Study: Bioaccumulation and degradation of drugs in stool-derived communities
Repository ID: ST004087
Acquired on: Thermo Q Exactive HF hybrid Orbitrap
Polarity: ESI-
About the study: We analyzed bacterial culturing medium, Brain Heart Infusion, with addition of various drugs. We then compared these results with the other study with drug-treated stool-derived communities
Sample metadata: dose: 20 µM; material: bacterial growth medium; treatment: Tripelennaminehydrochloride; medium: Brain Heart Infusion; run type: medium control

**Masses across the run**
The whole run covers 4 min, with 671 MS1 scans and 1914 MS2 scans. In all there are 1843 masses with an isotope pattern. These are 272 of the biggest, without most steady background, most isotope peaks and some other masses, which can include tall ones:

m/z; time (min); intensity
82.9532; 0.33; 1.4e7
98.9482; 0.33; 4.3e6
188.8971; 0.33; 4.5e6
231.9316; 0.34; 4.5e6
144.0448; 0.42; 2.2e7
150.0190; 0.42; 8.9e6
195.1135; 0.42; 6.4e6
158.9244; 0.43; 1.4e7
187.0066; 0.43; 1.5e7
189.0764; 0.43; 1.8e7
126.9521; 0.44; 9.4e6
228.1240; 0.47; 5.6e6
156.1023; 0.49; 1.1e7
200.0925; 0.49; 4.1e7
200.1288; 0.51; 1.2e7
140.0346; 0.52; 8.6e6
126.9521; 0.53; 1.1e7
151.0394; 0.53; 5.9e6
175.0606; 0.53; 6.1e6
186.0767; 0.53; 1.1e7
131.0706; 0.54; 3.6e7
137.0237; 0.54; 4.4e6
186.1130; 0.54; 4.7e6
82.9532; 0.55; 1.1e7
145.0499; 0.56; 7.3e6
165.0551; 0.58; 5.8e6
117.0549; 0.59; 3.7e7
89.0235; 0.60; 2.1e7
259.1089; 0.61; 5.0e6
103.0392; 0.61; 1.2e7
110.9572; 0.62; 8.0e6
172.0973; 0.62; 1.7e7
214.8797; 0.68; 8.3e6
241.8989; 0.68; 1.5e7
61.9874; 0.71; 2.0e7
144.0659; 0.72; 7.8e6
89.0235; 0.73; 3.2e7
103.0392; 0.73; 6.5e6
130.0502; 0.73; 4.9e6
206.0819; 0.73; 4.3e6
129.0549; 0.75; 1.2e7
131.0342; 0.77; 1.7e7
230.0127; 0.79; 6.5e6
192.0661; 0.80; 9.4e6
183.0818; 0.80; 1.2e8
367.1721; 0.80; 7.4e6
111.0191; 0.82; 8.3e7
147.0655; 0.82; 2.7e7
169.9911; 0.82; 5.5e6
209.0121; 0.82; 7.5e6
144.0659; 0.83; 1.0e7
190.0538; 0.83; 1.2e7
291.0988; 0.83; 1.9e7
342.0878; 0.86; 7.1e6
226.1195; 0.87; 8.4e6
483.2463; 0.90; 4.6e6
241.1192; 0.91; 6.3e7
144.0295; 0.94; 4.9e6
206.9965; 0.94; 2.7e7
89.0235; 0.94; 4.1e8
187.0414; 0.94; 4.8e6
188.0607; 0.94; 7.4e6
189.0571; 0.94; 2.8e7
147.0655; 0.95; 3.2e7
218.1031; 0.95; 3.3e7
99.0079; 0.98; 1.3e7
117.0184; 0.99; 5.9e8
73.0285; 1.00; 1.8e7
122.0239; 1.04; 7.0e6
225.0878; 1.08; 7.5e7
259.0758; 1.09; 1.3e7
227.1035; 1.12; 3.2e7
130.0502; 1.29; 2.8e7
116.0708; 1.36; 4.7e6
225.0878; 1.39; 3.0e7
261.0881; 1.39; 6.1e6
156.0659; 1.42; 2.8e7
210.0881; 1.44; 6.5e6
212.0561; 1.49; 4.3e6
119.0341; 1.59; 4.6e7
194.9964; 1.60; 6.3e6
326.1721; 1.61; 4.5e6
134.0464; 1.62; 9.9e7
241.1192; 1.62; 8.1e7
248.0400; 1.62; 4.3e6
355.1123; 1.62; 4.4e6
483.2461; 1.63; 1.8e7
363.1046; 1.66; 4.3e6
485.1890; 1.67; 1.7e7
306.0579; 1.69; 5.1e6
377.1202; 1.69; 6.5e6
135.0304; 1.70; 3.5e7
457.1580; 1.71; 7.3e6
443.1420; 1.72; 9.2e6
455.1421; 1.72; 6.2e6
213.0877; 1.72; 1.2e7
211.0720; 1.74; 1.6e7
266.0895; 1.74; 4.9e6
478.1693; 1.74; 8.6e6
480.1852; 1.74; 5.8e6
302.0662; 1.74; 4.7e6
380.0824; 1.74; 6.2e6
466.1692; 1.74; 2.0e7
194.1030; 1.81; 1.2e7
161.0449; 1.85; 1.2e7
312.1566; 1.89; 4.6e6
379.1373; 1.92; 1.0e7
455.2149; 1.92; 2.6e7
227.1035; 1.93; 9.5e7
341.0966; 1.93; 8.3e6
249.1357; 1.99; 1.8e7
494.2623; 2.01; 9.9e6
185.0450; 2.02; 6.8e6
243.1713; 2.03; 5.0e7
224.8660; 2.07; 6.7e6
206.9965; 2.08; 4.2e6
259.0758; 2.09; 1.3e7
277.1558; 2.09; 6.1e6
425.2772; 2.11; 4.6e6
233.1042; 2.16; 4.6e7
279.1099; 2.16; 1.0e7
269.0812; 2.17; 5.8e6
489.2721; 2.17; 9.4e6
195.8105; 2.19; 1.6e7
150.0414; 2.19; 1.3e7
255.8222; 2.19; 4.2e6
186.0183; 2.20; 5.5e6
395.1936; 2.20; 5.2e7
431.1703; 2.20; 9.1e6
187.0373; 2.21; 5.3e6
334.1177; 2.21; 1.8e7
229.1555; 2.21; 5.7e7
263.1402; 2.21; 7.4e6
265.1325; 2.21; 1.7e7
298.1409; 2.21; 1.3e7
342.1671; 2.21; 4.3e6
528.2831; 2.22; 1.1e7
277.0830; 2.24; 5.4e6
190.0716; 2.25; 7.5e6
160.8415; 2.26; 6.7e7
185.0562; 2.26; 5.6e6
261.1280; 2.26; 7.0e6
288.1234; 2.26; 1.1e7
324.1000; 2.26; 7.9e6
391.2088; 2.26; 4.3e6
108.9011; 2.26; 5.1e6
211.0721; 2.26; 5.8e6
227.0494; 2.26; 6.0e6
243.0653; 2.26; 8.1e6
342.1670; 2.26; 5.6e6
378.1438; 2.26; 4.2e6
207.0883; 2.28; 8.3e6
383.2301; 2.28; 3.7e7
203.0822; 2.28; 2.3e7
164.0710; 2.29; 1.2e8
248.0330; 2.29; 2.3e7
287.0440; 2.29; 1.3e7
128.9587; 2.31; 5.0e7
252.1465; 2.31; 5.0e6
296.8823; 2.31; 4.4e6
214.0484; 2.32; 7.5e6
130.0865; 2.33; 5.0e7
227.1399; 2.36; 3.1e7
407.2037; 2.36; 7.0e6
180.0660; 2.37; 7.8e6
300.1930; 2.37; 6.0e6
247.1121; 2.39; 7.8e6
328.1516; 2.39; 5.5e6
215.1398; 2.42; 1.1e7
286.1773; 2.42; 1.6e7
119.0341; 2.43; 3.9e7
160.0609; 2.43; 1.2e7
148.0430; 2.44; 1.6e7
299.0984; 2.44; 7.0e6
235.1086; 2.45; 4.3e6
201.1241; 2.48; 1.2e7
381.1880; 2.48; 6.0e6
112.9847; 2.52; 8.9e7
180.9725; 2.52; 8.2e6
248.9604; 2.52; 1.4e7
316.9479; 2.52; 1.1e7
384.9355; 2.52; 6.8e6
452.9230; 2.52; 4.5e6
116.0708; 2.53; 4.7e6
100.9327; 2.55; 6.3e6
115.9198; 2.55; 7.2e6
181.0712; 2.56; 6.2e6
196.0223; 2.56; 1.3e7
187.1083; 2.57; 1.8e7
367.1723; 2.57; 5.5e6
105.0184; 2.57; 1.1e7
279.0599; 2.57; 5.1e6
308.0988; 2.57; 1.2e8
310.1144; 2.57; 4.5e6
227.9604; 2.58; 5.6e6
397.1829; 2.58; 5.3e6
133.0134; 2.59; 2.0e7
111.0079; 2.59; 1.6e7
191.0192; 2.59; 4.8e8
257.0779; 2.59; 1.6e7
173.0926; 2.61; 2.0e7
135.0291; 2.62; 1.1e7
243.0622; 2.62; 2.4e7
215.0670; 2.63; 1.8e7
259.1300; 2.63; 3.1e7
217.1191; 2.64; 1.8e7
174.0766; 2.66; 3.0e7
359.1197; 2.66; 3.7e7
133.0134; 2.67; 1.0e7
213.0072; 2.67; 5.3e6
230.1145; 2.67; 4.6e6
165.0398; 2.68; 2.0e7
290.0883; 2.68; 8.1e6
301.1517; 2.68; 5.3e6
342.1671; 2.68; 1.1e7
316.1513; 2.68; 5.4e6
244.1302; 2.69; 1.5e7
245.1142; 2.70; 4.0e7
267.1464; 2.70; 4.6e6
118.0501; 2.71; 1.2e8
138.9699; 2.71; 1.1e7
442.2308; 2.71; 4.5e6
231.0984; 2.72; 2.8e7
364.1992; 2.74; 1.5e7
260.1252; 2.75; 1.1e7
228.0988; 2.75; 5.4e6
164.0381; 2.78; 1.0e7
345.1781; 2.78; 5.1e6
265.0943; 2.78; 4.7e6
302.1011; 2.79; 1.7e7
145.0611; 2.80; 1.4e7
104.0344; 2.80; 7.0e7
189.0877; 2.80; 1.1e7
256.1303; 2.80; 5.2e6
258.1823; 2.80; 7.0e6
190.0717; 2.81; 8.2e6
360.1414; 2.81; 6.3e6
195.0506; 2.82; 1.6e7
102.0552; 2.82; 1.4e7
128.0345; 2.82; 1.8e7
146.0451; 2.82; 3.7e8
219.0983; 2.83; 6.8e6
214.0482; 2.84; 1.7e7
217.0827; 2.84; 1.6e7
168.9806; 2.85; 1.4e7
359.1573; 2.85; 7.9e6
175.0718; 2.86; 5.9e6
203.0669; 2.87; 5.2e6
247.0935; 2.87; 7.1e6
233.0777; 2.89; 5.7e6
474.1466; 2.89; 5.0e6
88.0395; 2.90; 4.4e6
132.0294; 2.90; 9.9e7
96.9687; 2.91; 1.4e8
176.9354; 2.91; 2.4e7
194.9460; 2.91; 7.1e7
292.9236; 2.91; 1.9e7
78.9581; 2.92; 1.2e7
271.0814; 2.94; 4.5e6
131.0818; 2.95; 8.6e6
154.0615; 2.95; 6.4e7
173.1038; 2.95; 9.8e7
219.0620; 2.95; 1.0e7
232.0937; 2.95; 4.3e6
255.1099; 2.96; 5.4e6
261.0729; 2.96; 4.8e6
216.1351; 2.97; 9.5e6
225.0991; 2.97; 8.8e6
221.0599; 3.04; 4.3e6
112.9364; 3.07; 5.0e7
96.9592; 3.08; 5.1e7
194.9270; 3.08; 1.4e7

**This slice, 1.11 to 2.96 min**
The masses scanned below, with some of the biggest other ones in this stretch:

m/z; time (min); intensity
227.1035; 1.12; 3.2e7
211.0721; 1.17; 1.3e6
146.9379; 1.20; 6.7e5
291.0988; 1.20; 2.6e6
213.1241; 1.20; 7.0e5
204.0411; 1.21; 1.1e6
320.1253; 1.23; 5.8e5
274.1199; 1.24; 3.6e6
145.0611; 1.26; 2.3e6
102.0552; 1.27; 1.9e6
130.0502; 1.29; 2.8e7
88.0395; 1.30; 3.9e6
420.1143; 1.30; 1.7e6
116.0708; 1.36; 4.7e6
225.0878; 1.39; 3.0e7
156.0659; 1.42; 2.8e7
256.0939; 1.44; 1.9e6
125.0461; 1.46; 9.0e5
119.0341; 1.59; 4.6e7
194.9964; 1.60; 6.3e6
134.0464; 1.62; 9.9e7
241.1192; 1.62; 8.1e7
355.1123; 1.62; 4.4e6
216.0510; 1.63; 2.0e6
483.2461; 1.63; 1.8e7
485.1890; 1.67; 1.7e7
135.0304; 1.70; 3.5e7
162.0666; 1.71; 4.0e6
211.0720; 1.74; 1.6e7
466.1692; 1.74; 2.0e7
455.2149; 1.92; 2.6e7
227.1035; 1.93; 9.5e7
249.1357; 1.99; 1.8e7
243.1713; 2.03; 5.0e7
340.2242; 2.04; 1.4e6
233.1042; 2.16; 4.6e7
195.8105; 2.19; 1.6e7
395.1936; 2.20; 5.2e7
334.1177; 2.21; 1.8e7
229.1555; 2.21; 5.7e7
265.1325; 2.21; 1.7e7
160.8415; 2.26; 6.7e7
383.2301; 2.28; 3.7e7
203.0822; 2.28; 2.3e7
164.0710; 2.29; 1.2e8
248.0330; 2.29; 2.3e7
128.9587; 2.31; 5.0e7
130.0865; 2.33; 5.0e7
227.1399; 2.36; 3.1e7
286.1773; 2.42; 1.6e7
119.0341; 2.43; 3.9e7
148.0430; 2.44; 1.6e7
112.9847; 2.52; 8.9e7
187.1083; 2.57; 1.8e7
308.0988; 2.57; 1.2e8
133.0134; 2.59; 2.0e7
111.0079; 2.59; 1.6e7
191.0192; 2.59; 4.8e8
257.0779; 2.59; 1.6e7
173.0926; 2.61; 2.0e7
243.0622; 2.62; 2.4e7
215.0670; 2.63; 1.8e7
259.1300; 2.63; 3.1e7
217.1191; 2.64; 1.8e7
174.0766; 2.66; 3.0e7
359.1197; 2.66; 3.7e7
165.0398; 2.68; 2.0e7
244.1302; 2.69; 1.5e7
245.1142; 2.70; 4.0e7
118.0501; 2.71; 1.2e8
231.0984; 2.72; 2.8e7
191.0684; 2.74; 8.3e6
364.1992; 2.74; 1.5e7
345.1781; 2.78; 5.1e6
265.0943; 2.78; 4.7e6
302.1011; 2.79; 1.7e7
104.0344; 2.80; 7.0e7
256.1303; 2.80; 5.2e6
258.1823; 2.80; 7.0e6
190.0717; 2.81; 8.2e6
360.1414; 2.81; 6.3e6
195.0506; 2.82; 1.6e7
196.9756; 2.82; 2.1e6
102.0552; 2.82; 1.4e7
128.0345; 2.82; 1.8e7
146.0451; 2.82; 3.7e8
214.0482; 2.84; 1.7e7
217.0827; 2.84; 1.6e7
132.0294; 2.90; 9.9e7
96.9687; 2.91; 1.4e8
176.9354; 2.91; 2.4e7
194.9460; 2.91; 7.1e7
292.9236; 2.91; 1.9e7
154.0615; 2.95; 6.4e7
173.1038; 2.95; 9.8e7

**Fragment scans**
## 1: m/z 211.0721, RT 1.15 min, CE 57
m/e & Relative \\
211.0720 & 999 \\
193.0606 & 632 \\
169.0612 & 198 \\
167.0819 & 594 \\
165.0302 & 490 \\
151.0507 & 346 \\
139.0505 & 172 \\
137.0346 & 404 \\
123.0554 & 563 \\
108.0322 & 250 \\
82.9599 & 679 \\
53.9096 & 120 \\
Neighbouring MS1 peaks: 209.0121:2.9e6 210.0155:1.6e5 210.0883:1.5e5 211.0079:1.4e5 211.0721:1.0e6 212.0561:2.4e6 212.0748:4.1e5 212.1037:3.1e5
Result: Precursor loses H2O to 193.0606, CO2 to 167.0819, C2H6O to 165.0302, C2H4O2 to 151.0507. Formula: undetermined. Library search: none.

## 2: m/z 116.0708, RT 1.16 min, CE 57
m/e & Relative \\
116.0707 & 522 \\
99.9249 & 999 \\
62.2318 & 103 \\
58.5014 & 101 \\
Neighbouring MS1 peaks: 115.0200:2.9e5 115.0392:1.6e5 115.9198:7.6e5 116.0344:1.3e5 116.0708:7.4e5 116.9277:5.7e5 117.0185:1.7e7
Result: Ion formula C5H10NO2-; adduct and structure open. This scan alone may not settle the call. The spectrum may be mixed.

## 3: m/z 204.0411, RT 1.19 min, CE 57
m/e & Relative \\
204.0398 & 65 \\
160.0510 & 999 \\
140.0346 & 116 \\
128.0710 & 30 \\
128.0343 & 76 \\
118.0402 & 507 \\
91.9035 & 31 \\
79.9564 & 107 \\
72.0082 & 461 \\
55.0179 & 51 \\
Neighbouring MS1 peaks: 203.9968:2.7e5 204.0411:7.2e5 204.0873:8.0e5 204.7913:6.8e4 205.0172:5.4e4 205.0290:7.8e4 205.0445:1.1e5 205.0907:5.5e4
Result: Likely formula C9H7N3O3 ([M-H]-, ion C9H6N3O3-). Estimated probability 0.88. The spectrum may be mixed.
Peaks:
55.0179 = C3H3O-
72.0082 = C2H2NO2-
118.0402 = C6H4N3- loss of C3H2O3
160.0510 = C8H6N3O- loss of CO2
204.0398 = precursor

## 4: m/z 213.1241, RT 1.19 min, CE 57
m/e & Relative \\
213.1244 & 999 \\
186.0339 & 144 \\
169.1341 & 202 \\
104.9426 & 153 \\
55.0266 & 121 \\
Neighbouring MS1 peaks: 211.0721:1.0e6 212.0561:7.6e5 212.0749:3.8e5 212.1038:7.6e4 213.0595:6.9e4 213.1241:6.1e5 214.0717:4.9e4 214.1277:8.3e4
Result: Ion formula probably C10H17N2O3-.

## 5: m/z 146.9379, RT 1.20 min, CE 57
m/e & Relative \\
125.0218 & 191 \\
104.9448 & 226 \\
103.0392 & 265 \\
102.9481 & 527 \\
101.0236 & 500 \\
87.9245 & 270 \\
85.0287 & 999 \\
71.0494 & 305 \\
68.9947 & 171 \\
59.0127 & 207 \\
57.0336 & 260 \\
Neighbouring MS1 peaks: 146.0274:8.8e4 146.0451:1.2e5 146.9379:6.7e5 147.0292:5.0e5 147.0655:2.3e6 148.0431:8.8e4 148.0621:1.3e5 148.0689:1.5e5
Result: Precursor loses CO2 to 102.9481. Formula: undetermined. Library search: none. The spectrum may be mixed.

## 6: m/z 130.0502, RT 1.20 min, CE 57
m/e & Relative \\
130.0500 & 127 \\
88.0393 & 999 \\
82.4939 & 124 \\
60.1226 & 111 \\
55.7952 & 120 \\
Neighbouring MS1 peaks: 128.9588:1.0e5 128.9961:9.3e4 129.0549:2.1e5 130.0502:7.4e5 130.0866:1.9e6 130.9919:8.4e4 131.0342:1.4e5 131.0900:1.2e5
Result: Ion formula C5H8NO3-; adduct and structure open. This scan alone may not settle the call. Estimated probability 0.98. The spectrum may be mixed.
Possible structures for C5H9NO3 [M-H]- (probability):
N-acetylalanine, CC(=O)NC(C)C(=O)O 0.20
N-Acetyl-beta-alanine, CC(=O)NCCC(=O)O 0.07
none of these 0.73
Peaks:
88.0393 = C3H6NO2- loss of C2H2O
130.0500 = precursor

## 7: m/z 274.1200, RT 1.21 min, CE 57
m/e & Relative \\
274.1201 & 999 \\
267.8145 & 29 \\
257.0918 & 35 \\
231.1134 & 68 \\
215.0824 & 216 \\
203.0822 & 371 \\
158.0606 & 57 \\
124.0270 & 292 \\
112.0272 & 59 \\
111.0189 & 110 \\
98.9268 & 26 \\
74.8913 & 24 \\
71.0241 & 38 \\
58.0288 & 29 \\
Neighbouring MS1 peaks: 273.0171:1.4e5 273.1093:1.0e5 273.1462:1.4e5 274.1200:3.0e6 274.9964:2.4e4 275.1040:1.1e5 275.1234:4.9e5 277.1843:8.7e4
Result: [M-H]- of C14H17N3O3; probably Cyclo(S-Phe-S-Gln), NC(=O)CCC1NC(=O)C(Cc2ccccc2)NC1=O or a near isomer. Estimated probability 0.71. Class: Carboxylic acids and derivatives.
Peaks:
58.0288 = C2H4NO-
71.0241 = C2H3N2O-
111.0189 = C4H3N2O2-
158.0606 = C10H8NO-
203.0822 = C11H11N2O2- loss of C3H5NO
215.0824 = C12H11N2O2- loss of C2H5NO
231.1134 = C13H15N2O2- loss of HNCO
257.0918 = C14H13N2O3- loss of NH3
274.1201 = precursor

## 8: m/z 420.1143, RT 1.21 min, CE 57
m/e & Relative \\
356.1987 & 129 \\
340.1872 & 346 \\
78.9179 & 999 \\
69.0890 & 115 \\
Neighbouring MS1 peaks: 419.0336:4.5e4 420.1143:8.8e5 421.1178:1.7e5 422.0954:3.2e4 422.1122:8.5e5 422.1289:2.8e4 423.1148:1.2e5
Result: Ion formula probably C17H23BrN7O-. Estimated probability 0.52.
Peaks:
78.9179 = Br-
340.1872 = C17H22N7O- loss of HBr

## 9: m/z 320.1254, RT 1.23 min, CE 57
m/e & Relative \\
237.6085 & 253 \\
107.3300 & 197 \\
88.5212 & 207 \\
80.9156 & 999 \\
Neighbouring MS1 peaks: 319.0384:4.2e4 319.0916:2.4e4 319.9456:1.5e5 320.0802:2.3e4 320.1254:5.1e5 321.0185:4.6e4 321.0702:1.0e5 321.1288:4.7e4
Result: Comes out with scan 7, and the two masses fit one molecule, C14H17N3O3, as [M-H]- there and [M+HCOO]- here. The ion is then C15H18N3O5-.

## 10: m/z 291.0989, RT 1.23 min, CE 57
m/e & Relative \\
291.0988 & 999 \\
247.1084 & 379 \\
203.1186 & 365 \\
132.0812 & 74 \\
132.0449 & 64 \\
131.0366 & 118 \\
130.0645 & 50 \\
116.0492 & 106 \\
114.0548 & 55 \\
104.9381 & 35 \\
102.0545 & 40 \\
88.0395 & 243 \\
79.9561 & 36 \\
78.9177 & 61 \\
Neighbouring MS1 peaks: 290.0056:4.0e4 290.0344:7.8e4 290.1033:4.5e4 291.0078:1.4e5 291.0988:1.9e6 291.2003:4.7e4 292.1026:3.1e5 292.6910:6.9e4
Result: Ion formula probably C14H15N2O5-. Estimated probability 0.56.
Peaks:
88.0395 = C3H6NO2-
102.0545 = C4H8NO2-
114.0548 = C5H8NO2-
116.0492 = C8H6N-
130.0645 = C9H8N-
132.0449 = C8H6NO-
132.0812 = C9H10N-
203.1186 = C12H15N2O- loss of C2O4
247.1084 = C13H15N2O3- loss of CO2
291.0988 = precursor

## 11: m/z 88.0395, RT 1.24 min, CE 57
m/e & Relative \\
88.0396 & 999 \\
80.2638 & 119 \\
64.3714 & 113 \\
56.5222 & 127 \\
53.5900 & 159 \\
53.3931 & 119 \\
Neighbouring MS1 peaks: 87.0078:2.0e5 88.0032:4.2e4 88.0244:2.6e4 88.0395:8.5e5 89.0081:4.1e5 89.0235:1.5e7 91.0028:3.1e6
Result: Ion formula probably C3H6NO2-. Possibly formed in the source.

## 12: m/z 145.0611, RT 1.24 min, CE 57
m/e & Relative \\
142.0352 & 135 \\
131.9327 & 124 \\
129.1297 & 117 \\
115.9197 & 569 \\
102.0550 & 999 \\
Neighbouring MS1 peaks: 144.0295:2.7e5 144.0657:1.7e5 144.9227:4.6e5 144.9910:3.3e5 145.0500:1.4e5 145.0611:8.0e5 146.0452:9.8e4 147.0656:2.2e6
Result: Likely formula C5H10N2O3 ([M-H]-, ion C5H9N2O3-). Estimated probability 0.86. The spectrum may be mixed.
Possible structures for C5H10N2O3 [M-H]- (probability):
beta-Ureidoisobutyric acid, CC(CNC(N)=O)C(=O)O 0.14
4-Ureido-butyric acid, NC(=O)NCCCC(=O)O 0.09
N-carbamoyl-N-methyl-alanine, CC(C(=O)O)N(C)C(N)=O 0.03
2-(carbamoylamino)butanoic acid, CCC(NC(N)=O)C(=O)O 0.03
none of these 0.71
Peaks:
102.0550 = C4H8NO2- loss of HNCO

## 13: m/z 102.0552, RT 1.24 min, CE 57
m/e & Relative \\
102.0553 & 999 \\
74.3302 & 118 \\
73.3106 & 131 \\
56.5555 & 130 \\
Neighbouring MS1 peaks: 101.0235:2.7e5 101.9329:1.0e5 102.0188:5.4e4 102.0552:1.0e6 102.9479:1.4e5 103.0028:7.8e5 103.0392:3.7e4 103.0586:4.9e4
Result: Ion formula C4H8NO2-; adduct and structure open. Possibly formed in the source.

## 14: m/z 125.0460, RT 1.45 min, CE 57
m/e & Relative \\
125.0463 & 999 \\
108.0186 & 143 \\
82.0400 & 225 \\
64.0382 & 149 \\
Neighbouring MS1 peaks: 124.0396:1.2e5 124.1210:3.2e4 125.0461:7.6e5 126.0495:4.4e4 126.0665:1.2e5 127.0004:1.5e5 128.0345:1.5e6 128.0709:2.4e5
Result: Likely formula C4H6N4O ([M-H]-, ion C4H5N4O-). Estimated probability 0.92.
Possible structures for C4H6N4O [M-H]- (probability):
5-Aminoimidazole-4-carboxamide, NC(=O)c1nc[nH]c1N 0.48
5-amino-1H-pyrazole-4-carboxamide, NC(=O)c1cn[nH]c1N 0.06
none of these 0.46
Peaks:
82.0400 = C3H4N3- loss of HNCO
108.0186 = C4H2N3O- loss of NH3
125.0463 = precursor

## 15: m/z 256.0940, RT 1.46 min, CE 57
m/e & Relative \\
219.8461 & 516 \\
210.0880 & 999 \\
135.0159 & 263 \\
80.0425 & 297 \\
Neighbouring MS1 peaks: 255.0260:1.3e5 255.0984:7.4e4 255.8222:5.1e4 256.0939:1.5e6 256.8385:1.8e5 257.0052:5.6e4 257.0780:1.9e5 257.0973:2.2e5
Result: Ion formula C10H14N3O5-; adduct and structure open. Estimated probability 0.98. Class: Carboxylic acids and derivatives. Another ion of the same compound would help confirm this.
Peaks:
210.0880 = C9H12N3O3- loss of CH2O2

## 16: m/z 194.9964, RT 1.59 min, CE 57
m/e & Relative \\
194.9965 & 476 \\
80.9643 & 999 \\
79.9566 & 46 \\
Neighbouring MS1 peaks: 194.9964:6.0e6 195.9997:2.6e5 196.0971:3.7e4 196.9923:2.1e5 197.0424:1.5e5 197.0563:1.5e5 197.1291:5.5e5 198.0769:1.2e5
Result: Likely formula C5H8O6S ([M-H]-, ion C5H7O6S-). Estimated probability 0.99.
Possible structures for C5H8O6S [M-H]- (probability):
O=C(O)C(=O)CCCS(=O)(=O)O (in silico) 0.07
2-oxo-4-sulfopentanoic acid, CC(CC(=O)C(=O)O)S(=O)(=O)O 0.05
COC(=O)C(=O)CCS(=O)(=O)O (in silico) 0.03
none of these 0.85
Peaks:
80.9643 = HO3S-
194.9965 = precursor

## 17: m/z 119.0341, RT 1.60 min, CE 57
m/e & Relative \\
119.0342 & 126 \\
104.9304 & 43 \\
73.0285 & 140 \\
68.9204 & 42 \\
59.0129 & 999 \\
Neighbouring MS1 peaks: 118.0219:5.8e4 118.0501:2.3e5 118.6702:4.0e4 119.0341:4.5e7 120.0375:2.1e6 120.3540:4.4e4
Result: Ion formula C4H7O4-; adduct and structure open. Estimated probability 0.94.
Peaks:
59.0129 = C2H3O2- loss of C2H4O2
73.0285 = C3H5O2- loss of CH2O2
119.0342 = precursor

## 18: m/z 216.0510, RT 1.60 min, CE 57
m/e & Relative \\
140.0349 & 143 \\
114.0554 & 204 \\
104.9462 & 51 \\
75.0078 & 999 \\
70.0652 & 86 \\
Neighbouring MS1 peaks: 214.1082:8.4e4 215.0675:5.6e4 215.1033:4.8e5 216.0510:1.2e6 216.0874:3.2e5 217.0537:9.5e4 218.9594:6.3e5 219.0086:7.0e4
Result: Likely formula C8H11NO6 ([M-H]-, ion C8H10NO6-). Estimated probability 0.98. Class: Carboxylic acids and derivatives.
Possible structures for C8H11NO6 [M-H]- (probability):
O=C(O)COC(=O)N1CCCC1C(=O)O (in silico) 0.15
none of these 0.85
Peaks:
70.0652 = C4H8N-
75.0078 = C2H3O3-
114.0554 = C5H8NO2-
140.0349 = C6H6NO3- loss of C2H4O3

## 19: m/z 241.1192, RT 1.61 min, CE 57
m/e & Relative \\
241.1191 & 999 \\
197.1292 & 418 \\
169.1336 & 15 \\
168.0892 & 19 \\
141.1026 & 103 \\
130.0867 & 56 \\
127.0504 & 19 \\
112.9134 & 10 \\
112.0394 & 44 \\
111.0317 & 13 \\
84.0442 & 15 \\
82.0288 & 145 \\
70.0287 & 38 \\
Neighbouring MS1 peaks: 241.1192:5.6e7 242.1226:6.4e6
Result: Likely formula C11H18N2O4 ([M-H]-, ion C11H17N2O4-). Estimated probability 0.99. Class: Carboxylic acids and derivatives.
Possible structures for C11H18N2O4 [M-H]- (probability):
Pyroglutamylleucine, CC(C)CC(NC(=O)C1CCC(=O)N1)C(=O)O 0.41
PyroglutamylIsoleucine, CCC(C)C(NC(=O)C1CCC(=O)N1)C(=O)O 0.28
2-[(5-oxopyrrolidine-2-carbonyl)amino]hexanoic acid, CCCCC(NC(=O)C1CCC(=O)N1)C(=O)O 0.05
none of these 0.26
Peaks:
70.0287 = C3H4NO-
82.0288 = C4H4NO-
112.0394 = C5H6NO2-
127.0504 = C5H7N2O2-
130.0867 = C6H12NO2-
141.1026 = C7H13N2O-
197.1292 = C10H17N2O2- loss of CO2
241.1191 = precursor

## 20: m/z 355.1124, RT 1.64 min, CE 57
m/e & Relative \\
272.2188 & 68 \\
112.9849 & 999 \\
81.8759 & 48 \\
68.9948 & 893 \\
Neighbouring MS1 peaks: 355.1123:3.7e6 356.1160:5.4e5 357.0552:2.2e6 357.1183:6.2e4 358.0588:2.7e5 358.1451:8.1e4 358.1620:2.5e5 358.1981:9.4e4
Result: Appears at about the same time as scan 19, and the two masses fit one molecule, C11H18N2O4, as [M-H]- there and [M+CF3COO]- here. That would make the ion C13H18F3N2O6-.
Peaks:
68.9948 = CF3-
112.9849 = C2F3O2-

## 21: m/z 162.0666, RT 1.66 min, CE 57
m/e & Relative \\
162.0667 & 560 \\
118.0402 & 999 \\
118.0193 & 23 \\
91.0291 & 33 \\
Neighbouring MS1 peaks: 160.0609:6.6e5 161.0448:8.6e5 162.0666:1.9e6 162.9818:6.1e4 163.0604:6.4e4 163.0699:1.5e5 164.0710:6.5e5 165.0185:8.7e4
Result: Ion formula probably C8H8N3O-. Estimated probability 0.72.
Peaks:
118.0402 = C6H4N3- loss of C2H4O
162.0667 = precursor

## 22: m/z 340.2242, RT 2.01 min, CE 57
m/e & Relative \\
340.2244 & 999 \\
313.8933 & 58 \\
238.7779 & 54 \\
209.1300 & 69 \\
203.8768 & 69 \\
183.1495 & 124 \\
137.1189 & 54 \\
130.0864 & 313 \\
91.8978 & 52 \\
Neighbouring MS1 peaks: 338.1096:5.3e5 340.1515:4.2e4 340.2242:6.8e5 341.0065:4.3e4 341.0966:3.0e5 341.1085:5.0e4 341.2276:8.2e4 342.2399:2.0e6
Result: Ion formula C17H30N3O4-; adduct and structure open. Estimated probability 1.00.
Peaks:
130.0864 = C6H12NO2-
183.1495 = C10H19N2O-
340.2244 = precursor

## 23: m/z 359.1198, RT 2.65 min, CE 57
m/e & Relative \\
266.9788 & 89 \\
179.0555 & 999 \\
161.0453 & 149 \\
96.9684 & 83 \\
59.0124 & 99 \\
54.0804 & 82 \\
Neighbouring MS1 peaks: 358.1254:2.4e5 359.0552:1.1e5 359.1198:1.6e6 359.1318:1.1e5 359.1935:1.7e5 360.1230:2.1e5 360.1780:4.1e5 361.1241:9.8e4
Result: Ion formula C12H23O12-; adduct and structure open. Estimated probability 0.99. Class: Organooxygen compounds.
Peaks:
59.0124 = C2H3O2-
161.0453 = C6H9O5-
179.0555 = C6H11O6-

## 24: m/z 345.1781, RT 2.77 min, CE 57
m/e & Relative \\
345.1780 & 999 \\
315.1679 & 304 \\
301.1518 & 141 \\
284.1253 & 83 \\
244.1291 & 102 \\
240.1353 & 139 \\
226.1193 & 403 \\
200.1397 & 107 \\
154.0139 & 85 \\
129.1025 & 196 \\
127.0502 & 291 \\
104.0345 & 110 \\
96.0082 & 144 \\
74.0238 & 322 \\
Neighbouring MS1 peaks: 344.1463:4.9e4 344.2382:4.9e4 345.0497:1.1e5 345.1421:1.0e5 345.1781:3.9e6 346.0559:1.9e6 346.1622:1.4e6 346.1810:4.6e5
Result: Reads as magnesium adduct ion (MgC18H27NO4-). Estimated probability 0.54.

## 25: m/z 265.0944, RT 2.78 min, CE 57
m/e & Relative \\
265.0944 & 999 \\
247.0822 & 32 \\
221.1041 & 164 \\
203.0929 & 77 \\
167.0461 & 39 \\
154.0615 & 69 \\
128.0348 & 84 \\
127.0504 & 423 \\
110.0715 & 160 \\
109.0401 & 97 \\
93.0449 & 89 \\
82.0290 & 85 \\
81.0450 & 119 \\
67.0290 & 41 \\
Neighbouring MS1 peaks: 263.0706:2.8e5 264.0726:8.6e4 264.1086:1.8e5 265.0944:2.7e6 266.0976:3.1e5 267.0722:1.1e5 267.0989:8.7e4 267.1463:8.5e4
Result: [M-H]- of C11H14N4O4; probably O=C1CCC(C(=O)NC(Cc2cnc[nH]2)C(=O)O)N1 or a near isomer. Estimated probability 0.71. Class: Carboxylic acids and derivatives.
Peaks:
67.0290 = C3H3N2-
81.0450 = C4H5N2-
82.0290 = C4H4NO-
93.0449 = C5H5N2-
109.0401 = C5H5N2O-
110.0715 = C5H8N3-
127.0504 = C5H7N2O2-
128.0348 = C5H6NO3-
154.0615 = C6H8N3O2-
167.0461 = C7H7N2O3- loss of C4H6N2O
203.0929 = C10H11N4O- loss of CH2O3
221.1041 = C10H13N4O2- loss of CO2
247.0822 = C11H11N4O3- loss of H2O
265.0944 = precursor

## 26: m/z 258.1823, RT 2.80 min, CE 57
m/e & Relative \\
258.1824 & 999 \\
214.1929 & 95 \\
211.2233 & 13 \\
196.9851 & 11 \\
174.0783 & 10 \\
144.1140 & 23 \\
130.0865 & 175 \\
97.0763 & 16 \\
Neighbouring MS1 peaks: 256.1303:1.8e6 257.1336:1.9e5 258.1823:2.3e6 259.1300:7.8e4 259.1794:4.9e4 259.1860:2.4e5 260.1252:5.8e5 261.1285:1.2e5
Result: [M-H]- of C12H25N3O3; probably H-Lys-Leu-OH, CC(C)CC(NC(=O)C(N)CCCCN)C(=O)O or a near isomer. Estimated probability 0.71. Class: Carboxylic acids and derivatives.
Possible structures for C12H25N3O3 [M-H]- (probability):
H-Lys-Leu-OH, CC(C)CC(NC(=O)C(N)CCCCN)C(=O)O 0.38
Lysyl-Isoleucine, CCC(C)C(NC(=O)C(N)CCCCN)C(=O)O 0.14
none of these 0.48
Peaks:
97.0763 = C5H9N2-
130.0865 = C6H12NO2-
144.1140 = C6H14N3O-
214.1929 = C11H24N3O- loss of CO2
258.1824 = precursor

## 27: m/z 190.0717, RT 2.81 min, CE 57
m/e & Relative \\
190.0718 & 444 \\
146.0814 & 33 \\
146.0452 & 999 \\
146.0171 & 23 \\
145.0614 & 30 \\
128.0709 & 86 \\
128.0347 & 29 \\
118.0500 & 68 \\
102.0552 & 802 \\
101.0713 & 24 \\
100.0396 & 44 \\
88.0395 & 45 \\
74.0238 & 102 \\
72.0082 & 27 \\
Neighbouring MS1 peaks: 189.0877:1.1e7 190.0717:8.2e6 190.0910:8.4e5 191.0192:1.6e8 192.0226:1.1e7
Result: Tentatively N-lactoylthreonine, CC(O)C(=O)NC(C(=O)O)C(C)O (C7H13NO5, [M-H]-). Estimated probability 0.65. Class: Carboxylic acids and derivatives.
Possible structures for C7H13NO5 [M-H]- (probability):
N-lactoylthreonine, CC(O)C(=O)NC(C(=O)O)C(C)O 0.65
none of these 0.35
Peaks:
74.0238 = C2H4NO2-
88.0395 = C3H6NO2-
100.0396 = C4H6NO2- loss of C3H6O3
102.0552 = C4H8NO2- loss of C3H4O3
118.0500 = C4H8NO3- loss of C3H4O2
128.0709 = C6H10NO2- loss of CH2O3
146.0452 = C5H8NO4- loss of C2H4O
190.0718 = precursor

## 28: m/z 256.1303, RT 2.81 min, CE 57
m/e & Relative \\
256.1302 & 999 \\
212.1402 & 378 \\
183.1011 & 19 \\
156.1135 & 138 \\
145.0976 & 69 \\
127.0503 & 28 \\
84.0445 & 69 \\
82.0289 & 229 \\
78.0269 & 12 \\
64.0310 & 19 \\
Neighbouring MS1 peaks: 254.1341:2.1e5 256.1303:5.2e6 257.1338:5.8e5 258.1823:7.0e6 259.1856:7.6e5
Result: [M-H]- of C11H19N3O4; probably PyroGlu-Lys, NCCCCC(NC(=O)C1CCC(=O)N1)C(=O)O or a near isomer. Estimated probability 0.70. Class: Carboxylic acids and derivatives.
Peaks:
82.0289 = C4H4NO-
84.0445 = C4H6NO-
127.0503 = C5H7N2O2-
145.0976 = C6H13N2O2-
156.1135 = C7H14N3O-
183.1011 = C10H15O3- loss of CH3N3O
212.1402 = C10H18N3O2- loss of CO2
256.1302 = precursor

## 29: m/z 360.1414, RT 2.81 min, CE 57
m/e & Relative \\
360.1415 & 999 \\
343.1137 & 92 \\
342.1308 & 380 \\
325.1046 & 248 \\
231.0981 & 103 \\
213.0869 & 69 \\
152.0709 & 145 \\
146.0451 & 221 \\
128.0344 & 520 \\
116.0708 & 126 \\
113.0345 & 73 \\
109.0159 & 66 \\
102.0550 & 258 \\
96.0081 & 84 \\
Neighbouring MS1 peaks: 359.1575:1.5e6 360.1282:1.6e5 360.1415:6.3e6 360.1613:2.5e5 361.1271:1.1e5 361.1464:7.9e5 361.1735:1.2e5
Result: [M-H]- of C14H23N3O8; a weak lead is Asp-Val-Glu, CC(C)C(NC(=O)C(N)CC(=O)O)C(=O)NC(CCC(=O)O)C(=O)O or something close to it. Estimated probability 0.70. Class: Polypeptides.
Peaks:
96.0081 = C4H2NO2-
102.0550 = C4H8NO2-
113.0345 = C4H5N2O2-
116.0708 = C5H10NO2-
128.0344 = C5H6NO3-
146.0451 = C5H8NO4-
152.0709 = C8H10NO2-
213.0869 = C9H13N2O4-
231.0981 = C9H15N2O5-
325.1046 = C14H17N2O7- loss of H2O + NH3
342.1308 = C14H20N3O7- loss of H2O
343.1137 = C14H19N2O8- loss of NH3
360.1415 = precursor

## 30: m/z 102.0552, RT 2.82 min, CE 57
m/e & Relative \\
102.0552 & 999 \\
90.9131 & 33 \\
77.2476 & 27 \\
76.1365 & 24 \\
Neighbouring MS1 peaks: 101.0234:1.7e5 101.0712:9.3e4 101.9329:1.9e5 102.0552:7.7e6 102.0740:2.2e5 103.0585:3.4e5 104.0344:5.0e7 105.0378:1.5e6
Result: Elutes with scan 27, whose fragments include this mass, so it may be a piece formed before the scan. Going by this scan only: Ion formula probably C4H8NO2-. Possibly formed in the source.

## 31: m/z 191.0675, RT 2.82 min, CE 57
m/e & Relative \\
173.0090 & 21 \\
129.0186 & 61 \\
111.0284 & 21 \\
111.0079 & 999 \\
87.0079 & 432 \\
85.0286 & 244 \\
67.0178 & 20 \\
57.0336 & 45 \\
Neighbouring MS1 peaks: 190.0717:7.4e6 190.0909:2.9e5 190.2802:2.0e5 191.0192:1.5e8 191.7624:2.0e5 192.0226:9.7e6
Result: Ion formula probably C6H11N2O5-. Estimated probability 0.80. The spectrum may be mixed.
Peaks:
57.0336 = C3H5O-
85.0286 = C4H5O2-
87.0079 = C3H3O3-
111.0079 = C5H3O3-
129.0186 = C5H5O4- loss of CH6N2O

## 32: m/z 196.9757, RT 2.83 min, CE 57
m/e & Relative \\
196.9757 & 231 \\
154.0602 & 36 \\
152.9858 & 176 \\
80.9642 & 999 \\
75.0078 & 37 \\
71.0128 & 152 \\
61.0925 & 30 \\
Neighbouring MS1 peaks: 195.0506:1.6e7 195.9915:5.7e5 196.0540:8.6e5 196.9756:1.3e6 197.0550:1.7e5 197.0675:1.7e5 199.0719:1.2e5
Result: Likely inorganic or metal-containing ion. Estimated probability 0.80.

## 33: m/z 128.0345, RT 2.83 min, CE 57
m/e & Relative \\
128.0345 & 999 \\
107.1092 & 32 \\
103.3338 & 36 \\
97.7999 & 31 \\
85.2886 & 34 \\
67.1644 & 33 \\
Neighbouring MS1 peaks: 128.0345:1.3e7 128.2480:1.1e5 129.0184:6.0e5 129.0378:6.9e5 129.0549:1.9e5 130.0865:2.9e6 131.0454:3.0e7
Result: Ion formula C5H6NO3-; adduct and structure open. Another ion of the same compound would help confirm this.

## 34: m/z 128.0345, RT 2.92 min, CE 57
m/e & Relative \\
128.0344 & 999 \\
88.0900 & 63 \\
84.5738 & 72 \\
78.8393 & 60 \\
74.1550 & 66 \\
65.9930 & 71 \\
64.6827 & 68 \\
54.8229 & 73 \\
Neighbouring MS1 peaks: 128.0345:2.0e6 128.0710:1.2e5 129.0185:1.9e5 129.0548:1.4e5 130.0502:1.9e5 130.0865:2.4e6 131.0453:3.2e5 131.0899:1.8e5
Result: Ion formula probably C5H6NO3-. This scan alone may not settle the call.

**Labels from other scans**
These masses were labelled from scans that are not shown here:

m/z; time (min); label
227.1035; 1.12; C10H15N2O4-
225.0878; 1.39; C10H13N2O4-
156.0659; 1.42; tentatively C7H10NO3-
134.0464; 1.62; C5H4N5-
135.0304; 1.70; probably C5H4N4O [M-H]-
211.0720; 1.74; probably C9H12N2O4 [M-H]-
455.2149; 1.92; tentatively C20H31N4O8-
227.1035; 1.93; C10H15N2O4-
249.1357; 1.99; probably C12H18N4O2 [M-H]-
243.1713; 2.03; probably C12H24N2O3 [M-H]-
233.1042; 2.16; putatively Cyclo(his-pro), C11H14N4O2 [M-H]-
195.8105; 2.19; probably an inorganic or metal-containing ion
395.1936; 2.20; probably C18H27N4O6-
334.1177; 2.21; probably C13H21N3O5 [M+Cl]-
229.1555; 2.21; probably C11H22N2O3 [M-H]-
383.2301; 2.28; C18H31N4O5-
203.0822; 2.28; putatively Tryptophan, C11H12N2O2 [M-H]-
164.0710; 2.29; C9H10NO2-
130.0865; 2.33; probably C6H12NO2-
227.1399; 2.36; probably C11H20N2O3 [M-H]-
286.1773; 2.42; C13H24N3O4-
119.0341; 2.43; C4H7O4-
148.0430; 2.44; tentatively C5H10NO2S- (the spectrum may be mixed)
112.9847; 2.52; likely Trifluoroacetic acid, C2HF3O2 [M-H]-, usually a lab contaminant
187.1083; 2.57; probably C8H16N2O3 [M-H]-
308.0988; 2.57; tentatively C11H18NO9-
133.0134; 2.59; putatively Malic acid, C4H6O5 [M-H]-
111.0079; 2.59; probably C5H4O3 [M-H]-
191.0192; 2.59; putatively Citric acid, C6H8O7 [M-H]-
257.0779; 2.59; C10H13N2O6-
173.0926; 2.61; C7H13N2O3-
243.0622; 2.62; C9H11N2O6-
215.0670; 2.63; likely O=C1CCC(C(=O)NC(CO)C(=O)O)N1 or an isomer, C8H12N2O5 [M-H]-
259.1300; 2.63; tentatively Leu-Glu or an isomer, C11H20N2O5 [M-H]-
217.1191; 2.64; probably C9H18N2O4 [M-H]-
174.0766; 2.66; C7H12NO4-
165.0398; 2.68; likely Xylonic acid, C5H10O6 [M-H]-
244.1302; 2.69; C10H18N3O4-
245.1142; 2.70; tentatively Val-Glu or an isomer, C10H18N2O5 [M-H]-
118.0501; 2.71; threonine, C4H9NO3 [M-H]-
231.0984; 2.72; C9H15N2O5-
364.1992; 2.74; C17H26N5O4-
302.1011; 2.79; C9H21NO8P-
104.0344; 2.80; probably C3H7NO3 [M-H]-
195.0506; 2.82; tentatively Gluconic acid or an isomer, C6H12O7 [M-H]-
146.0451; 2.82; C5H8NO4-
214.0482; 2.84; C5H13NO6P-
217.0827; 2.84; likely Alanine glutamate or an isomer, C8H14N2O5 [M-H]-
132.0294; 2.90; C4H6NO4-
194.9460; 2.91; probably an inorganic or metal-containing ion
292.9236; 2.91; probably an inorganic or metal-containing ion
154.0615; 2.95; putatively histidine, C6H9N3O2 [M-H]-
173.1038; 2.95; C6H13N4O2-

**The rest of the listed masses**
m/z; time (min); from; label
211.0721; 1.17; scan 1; no label
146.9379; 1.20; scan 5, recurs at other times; no label (perhaps background, or a peak's tail)
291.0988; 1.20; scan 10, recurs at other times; tentatively C14H15N2O5- (perhaps background, or a peak's tail)
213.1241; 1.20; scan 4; tentatively C10H17N2O3-
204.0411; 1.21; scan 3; probably C9H7N3O3 [M-H]- (the spectrum may be mixed)
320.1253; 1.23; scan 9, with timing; probably [M+HCOO]- of the molecule that gives 274.1199 (likely Cyclo(S-Phe-S-Gln) or an isomer)
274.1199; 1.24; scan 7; likely Cyclo(S-Phe-S-Gln) or an isomer, C14H17N3O3 [M-H]-
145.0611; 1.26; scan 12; probably C5H10N2O3 [M-H]- (the spectrum may be mixed)
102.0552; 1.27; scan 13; probably C4H8NO2-
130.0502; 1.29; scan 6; probably C5H8NO3- (the spectrum may be mixed)
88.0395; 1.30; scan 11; tentatively C3H6NO2-
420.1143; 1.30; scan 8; tentatively C17H23BrN7O-
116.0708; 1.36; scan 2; probably C5H10NO2- (the spectrum may be mixed)
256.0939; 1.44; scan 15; probably C10H14N3O5-
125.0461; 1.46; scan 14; probably C4H6N4O [M-H]-
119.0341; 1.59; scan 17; C4H7O4-
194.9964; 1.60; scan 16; probably C5H8O6S [M-H]-
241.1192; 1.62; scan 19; probably C11H18N2O4 [M-H]-
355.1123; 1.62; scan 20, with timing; probably [M+CF3COO]- of the molecule that gives 241.1192 (C11H18N2O4)
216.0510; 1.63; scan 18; probably C8H11NO6 [M-H]-
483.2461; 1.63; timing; probably [2M-H]- of the molecule that gives 241.1192 (C11H18N2O4)
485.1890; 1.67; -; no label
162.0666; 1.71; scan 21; tentatively C8H8N3O-
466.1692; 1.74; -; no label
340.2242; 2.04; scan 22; C17H30N3O4-
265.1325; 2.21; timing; probably [M+Cl]- of the molecule that gives 229.1555 (C11H22N2O3)
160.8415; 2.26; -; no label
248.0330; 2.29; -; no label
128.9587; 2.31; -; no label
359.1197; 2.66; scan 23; C12H23O12-
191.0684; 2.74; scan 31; tentatively C6H11N2O5- (the spectrum may be mixed)
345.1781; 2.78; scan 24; probably a magnesium adduct ion
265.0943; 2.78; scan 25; likely O=C1CCC(C(=O)NC(Cc2cnc[nH]2)C(=O)O)N1 or an isomer, C11H14N4O4 [M-H]-
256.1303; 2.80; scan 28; likely PyroGlu-Lys or an isomer, C11H19N3O4 [M-H]-
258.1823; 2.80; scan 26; likely H-Lys-Leu-OH or an isomer, C12H25N3O3 [M-H]-
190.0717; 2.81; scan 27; tentatively N-lactoylthreonine, C7H13NO5 [M-H]-
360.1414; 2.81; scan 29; tentatively Asp-Val-Glu or an isomer, C14H23N3O8 [M-H]-
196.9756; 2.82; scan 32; probably an inorganic or metal-containing ion
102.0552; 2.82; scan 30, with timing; C4H8NO2-, probably an in-source fragment of the molecule that gives 190.0717 (tentatively N-lactoylthreonine)
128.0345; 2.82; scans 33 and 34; probably C5H6NO3-
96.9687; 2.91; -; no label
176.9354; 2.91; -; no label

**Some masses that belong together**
- At 1.24 min, 2 masses probably come from one molecule, likely Cyclo(S-Phe-S-Gln) or an isomer (C14H17N3O3): 274.1199 [M-H]- and 320.1253 [M+HCOO]-.
- At 1.62 min, 3 masses probably come from one molecule, C11H18N2O4: 241.1192 [M-H]-, 355.1123 [M+CF3COO]- and 483.2461 [2M-H]-.
- At 2.21 min, 2 masses probably come from one molecule, C11H22N2O3: 229.1555 [M-H]- and 265.1325 [M+Cl]-.
- At 2.81 min, 2 masses probably come from one molecule, tentatively N-lactoylthreonine (C7H13NO5): 190.0717 [M-H]- and 102.0552 fragment.